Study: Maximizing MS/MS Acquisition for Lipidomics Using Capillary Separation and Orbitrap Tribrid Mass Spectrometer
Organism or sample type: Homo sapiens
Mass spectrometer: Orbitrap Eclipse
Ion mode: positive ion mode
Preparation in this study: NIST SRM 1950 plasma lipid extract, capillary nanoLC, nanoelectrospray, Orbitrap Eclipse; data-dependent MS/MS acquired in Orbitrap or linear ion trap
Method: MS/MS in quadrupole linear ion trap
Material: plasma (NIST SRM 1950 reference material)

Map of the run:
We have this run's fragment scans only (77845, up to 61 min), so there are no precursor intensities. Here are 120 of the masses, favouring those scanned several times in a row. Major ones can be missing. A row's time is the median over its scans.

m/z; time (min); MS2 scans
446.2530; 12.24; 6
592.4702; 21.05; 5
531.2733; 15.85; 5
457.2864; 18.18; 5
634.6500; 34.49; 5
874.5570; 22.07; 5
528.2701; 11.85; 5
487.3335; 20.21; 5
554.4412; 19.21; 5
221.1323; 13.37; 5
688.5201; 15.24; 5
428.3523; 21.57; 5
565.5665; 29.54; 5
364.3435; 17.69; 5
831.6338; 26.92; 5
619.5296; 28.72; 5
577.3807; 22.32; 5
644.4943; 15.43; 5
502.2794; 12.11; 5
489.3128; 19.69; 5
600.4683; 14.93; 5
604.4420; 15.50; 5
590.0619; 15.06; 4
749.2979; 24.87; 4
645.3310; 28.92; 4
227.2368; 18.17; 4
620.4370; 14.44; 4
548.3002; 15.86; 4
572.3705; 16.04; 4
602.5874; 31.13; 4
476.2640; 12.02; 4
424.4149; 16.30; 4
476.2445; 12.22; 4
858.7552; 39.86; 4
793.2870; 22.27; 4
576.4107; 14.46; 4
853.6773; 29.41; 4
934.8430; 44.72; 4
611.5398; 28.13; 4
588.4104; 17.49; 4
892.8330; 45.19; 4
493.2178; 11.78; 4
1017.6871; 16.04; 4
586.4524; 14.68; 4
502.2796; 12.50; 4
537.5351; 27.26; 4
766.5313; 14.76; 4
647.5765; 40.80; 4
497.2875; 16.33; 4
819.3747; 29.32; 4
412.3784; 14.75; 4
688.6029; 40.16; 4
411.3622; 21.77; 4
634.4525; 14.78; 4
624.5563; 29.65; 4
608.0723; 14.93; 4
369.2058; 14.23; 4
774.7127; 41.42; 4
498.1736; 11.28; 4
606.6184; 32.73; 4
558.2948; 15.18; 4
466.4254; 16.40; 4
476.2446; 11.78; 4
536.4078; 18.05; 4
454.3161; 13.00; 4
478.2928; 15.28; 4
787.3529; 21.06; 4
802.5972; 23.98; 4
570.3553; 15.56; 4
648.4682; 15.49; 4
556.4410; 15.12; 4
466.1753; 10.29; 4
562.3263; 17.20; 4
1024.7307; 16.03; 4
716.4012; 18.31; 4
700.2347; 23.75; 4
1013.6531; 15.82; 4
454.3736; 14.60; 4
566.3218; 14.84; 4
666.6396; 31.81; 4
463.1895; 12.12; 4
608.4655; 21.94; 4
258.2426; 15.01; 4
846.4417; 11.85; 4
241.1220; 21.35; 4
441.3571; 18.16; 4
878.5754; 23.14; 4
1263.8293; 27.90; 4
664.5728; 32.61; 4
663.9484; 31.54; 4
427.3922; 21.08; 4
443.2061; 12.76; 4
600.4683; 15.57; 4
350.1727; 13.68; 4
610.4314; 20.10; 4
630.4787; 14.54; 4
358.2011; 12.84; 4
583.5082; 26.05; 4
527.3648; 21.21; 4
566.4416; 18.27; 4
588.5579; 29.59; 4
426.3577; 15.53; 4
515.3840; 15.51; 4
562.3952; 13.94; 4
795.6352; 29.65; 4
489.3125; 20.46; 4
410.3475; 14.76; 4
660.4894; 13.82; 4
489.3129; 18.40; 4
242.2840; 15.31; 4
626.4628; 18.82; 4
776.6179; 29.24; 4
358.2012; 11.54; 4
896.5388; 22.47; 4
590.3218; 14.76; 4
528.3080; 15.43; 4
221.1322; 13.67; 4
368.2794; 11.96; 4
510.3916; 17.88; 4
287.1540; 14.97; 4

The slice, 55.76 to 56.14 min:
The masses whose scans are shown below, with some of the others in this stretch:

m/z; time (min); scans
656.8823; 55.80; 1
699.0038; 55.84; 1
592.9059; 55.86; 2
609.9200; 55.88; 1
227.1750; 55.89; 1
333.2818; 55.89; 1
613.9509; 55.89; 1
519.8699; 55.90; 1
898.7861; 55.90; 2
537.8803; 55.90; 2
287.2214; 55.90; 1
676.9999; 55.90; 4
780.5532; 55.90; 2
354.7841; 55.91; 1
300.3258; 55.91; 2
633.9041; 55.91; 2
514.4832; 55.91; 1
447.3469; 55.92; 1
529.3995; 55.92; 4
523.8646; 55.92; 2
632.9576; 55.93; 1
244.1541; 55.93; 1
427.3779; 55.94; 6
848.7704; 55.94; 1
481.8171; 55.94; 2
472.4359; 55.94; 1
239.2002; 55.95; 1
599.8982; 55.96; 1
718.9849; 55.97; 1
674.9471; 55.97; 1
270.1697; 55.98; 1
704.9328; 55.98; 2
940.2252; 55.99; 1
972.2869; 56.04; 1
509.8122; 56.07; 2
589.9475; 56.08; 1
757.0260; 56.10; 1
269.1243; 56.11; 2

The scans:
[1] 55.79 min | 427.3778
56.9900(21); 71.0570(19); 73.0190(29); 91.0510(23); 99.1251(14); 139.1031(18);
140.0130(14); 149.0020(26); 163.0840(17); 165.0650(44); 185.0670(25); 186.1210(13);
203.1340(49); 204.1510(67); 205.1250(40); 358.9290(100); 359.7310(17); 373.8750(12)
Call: Ion formula C26H51O4+; adduct and structure open. This scan alone may not settle the call. Some main peaks are unassigned, so the spectrum may be mixed.

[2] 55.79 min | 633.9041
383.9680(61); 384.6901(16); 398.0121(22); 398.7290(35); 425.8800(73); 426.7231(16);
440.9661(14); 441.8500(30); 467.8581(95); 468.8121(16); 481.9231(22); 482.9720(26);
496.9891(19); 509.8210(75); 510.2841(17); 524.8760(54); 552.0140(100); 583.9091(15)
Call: Likely inorganic or metal-containing ion. Confidence 0.65.

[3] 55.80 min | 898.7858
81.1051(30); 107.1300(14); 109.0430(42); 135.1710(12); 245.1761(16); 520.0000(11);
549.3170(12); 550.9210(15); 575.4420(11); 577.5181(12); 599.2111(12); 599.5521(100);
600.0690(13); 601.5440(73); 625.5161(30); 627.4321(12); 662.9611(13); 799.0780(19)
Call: Ion formula probably C57H104NO6+.

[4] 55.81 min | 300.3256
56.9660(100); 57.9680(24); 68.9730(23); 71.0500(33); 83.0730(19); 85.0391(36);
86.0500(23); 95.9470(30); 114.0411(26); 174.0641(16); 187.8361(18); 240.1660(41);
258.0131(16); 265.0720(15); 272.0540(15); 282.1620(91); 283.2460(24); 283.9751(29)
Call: No confident formula. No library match.

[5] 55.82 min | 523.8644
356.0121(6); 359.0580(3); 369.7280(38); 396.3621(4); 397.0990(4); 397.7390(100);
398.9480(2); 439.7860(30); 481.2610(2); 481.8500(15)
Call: Likely inorganic or metal-containing ion. Confidence 0.65.

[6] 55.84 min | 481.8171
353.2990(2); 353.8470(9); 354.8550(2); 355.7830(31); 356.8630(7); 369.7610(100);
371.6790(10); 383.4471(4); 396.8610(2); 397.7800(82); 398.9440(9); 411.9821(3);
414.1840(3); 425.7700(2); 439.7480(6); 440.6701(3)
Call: Likely inorganic or metal-containing ion. Confidence 0.65.

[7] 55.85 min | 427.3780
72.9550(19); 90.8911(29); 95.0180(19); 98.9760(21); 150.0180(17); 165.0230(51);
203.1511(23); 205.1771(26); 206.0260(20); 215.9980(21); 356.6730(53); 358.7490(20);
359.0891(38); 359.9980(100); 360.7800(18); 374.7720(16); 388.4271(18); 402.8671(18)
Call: Ion formula C26H51O4+; adduct and structure open. This scan alone may not settle the call. Some main peaks are unassigned, so the spectrum may be mixed.

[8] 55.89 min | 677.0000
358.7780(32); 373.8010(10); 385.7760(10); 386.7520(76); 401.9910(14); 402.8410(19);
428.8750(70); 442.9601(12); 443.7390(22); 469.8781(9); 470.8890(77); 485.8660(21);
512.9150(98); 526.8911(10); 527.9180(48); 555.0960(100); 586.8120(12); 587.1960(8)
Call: Likely inorganic or metal-containing ion. Confidence 0.65.

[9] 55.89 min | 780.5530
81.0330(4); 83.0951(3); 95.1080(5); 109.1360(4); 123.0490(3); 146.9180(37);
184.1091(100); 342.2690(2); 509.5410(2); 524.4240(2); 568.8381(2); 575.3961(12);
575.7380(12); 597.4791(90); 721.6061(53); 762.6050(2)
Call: A weak lead: PC 36:5, C44H79NO8P, [M]+. Confidence 0.57.
Peaks: 184.1091 C6H19NO3P+

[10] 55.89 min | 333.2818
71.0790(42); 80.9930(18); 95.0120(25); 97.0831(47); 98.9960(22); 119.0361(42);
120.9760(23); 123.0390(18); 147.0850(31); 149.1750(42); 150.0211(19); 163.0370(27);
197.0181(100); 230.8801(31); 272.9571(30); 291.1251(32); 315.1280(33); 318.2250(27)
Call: No confident formula. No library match.

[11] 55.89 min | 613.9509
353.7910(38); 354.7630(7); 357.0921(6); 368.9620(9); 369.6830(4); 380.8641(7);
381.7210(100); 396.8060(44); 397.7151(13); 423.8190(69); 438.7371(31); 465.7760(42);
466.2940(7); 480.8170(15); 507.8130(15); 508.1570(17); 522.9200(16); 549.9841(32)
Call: Likely inorganic or metal-containing ion. Confidence 0.65.

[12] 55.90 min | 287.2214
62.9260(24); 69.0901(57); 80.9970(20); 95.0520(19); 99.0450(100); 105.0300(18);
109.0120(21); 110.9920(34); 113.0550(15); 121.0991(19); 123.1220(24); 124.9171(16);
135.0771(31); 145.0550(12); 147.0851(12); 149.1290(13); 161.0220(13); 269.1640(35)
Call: Ion formula probably C16H31O4+. This scan alone may not settle the call. Some main peaks are unassigned, so the spectrum may be mixed.

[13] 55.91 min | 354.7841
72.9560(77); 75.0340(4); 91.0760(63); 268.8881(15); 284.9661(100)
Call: Likely inorganic or metal-containing ion. Confidence 0.65.

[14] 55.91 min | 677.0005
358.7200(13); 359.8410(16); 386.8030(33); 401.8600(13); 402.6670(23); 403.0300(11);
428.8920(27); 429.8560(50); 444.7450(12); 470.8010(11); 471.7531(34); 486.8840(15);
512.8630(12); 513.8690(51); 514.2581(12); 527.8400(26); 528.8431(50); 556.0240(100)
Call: Likely inorganic or metal-containing ion. Confidence 0.65.

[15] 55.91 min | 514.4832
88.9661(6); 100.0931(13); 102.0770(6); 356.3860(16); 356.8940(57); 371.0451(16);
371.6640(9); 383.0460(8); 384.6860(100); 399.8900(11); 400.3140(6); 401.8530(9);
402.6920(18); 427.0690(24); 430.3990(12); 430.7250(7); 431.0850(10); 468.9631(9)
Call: Ion formula probably C31H64NO4+. This scan alone may not settle the call. Some main peaks are unassigned, so the spectrum may be mixed.

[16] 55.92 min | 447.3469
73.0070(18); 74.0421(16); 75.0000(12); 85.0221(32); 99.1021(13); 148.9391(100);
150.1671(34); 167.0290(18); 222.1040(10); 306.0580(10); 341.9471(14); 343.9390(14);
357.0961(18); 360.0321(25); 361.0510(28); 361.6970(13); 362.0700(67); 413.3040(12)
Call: Ion formula probably C28H47O4+. Some main peaks are unassigned, so the spectrum may be mixed.

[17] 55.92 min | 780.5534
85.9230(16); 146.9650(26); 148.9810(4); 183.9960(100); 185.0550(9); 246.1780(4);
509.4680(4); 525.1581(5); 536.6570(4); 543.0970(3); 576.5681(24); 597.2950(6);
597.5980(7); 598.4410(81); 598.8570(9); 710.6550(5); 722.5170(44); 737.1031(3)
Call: Ion formula probably C44H79NO8P+.

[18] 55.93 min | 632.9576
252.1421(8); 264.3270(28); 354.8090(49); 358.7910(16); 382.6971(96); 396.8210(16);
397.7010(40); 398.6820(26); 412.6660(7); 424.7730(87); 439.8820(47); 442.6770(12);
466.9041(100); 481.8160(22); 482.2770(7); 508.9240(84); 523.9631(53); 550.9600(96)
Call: Likely inorganic or metal-containing ion. Confidence 0.65.

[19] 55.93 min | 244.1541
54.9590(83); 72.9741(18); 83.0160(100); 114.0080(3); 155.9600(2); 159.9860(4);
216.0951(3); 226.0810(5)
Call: Ion formula C12H22NO4+; adduct and structure open. This scan alone may not settle the call. Some main peaks are unassigned, so the spectrum may be mixed.

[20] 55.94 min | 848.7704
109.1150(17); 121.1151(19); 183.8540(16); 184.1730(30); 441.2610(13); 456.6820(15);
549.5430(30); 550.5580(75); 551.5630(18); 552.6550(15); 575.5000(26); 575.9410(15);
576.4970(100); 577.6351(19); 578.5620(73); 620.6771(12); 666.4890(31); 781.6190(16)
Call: Ion formula probably C53H102NO6+.

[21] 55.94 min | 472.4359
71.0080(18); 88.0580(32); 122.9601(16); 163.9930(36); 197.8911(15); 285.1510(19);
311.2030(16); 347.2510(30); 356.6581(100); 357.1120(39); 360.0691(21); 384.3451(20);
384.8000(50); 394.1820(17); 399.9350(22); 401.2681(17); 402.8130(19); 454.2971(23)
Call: Ion formula probably C28H58NO4+. Some main peaks are unassigned, so the spectrum may be mixed.

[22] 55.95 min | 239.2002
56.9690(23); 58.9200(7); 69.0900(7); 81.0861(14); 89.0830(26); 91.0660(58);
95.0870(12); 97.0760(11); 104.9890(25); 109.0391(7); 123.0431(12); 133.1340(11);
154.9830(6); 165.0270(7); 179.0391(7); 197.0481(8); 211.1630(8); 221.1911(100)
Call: Ion formula probably C15H27O2+.

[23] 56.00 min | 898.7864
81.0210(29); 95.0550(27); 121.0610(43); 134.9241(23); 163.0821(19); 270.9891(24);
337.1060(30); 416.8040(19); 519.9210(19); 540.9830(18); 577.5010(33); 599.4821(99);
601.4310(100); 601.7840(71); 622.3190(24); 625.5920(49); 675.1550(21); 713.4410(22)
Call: Ion formula C57H104NO6+; adduct and structure open. Some main peaks are unassigned, so the spectrum may be mixed.

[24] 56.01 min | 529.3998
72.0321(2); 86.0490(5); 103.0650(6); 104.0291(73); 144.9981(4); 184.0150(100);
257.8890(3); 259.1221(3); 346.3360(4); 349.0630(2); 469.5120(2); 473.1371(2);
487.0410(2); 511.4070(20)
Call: Ion formula probably C32H53N2O4+. Confidence 0.66.
Structure candidates for C32H53N2O4 [M]+, most likely first: Rocuronium, C=CC[N+]1(C2CC3C4CCC5CC(O)C(N6CCOCC6)CC5(C)C4CCC3(C)C2OC(C)=O)CCCC1: 24% | something else: 76%

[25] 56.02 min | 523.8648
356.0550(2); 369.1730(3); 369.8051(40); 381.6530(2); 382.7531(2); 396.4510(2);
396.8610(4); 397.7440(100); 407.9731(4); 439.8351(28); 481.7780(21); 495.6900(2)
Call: Likely inorganic or metal-containing ion. Confidence 0.65.

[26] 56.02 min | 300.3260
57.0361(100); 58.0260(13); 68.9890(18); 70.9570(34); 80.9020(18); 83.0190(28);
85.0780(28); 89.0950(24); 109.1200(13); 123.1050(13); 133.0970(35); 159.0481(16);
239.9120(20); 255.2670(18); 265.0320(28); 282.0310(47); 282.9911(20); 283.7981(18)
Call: Ion formula probably C19H42NO+. Some main peaks are unassigned, so the spectrum may be mixed.

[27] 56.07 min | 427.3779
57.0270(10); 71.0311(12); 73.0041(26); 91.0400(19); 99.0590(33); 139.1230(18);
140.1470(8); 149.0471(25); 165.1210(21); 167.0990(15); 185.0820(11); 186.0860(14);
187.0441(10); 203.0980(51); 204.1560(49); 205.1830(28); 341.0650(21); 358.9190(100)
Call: Ion formula C26H51O4+; adduct and structure open. This scan alone may not settle the call. Some main peaks are unassigned, so the spectrum may be mixed.

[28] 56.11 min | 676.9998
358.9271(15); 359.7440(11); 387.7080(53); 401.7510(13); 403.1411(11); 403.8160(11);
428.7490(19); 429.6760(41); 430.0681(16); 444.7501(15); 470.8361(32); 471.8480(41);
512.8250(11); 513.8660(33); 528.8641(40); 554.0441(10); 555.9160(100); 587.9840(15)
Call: Likely inorganic or metal-containing ion. Confidence 0.65.

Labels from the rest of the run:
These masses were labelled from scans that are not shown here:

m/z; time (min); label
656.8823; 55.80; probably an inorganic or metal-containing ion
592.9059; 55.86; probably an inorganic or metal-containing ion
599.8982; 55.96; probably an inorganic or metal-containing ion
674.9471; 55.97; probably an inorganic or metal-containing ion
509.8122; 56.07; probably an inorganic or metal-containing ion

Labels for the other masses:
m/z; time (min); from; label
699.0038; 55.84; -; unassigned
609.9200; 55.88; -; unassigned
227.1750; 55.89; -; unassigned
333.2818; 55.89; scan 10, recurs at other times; unassigned (perhaps background, or a peak's tail)
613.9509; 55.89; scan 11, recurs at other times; probably an inorganic or metal-containing ion (perhaps background, or a peak's tail)
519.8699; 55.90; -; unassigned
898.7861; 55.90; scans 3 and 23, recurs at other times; tentatively C57H104NO6+ (perhaps background, or a peak's tail)
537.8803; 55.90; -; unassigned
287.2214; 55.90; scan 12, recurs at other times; tentatively C16H31O4+ (the spectrum may be mixed) (perhaps background, or a peak's tail)
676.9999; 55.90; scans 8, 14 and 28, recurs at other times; probably an inorganic or metal-containing ion (perhaps background, or a peak's tail)
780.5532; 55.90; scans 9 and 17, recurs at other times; tentatively PC 36:5, C44H79NO8P [M]+ (perhaps background, or a peak's tail)
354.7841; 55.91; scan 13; probably an inorganic or metal-containing ion
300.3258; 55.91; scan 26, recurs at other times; tentatively C19H42NO+ (the spectrum may be mixed) (perhaps background, or a peak's tail)
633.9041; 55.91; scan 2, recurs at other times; probably an inorganic or metal-containing ion (perhaps background, or a peak's tail)
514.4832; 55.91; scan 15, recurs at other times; tentatively C31H64NO4+ (the spectrum may be mixed) (perhaps background, or a peak's tail)
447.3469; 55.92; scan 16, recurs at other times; tentatively C28H47O4+ (the spectrum may be mixed) (perhaps background, or a peak's tail)
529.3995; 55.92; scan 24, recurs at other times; tentatively C32H53N2O4+ (perhaps background, or a peak's tail)
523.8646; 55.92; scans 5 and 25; probably an inorganic or metal-containing ion
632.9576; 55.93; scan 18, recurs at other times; probably an inorganic or metal-containing ion (perhaps background, or a peak's tail)
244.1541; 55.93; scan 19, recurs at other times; probably C12H22NO4+ (the spectrum may be mixed) (perhaps background, or a peak's tail)
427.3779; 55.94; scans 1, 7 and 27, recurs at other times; probably C26H51O4+ (the spectrum may be mixed) (perhaps background, or a peak's tail)
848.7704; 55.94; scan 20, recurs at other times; tentatively C53H102NO6+ (perhaps background, or a peak's tail)
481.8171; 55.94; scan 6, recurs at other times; probably an inorganic or metal-containing ion (perhaps background, or a peak's tail)
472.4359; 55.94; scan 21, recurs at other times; tentatively C28H58NO4+ (the spectrum may be mixed) (perhaps background, or a peak's tail)
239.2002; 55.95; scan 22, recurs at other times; tentatively C15H27O2+ (perhaps background, or a peak's tail)
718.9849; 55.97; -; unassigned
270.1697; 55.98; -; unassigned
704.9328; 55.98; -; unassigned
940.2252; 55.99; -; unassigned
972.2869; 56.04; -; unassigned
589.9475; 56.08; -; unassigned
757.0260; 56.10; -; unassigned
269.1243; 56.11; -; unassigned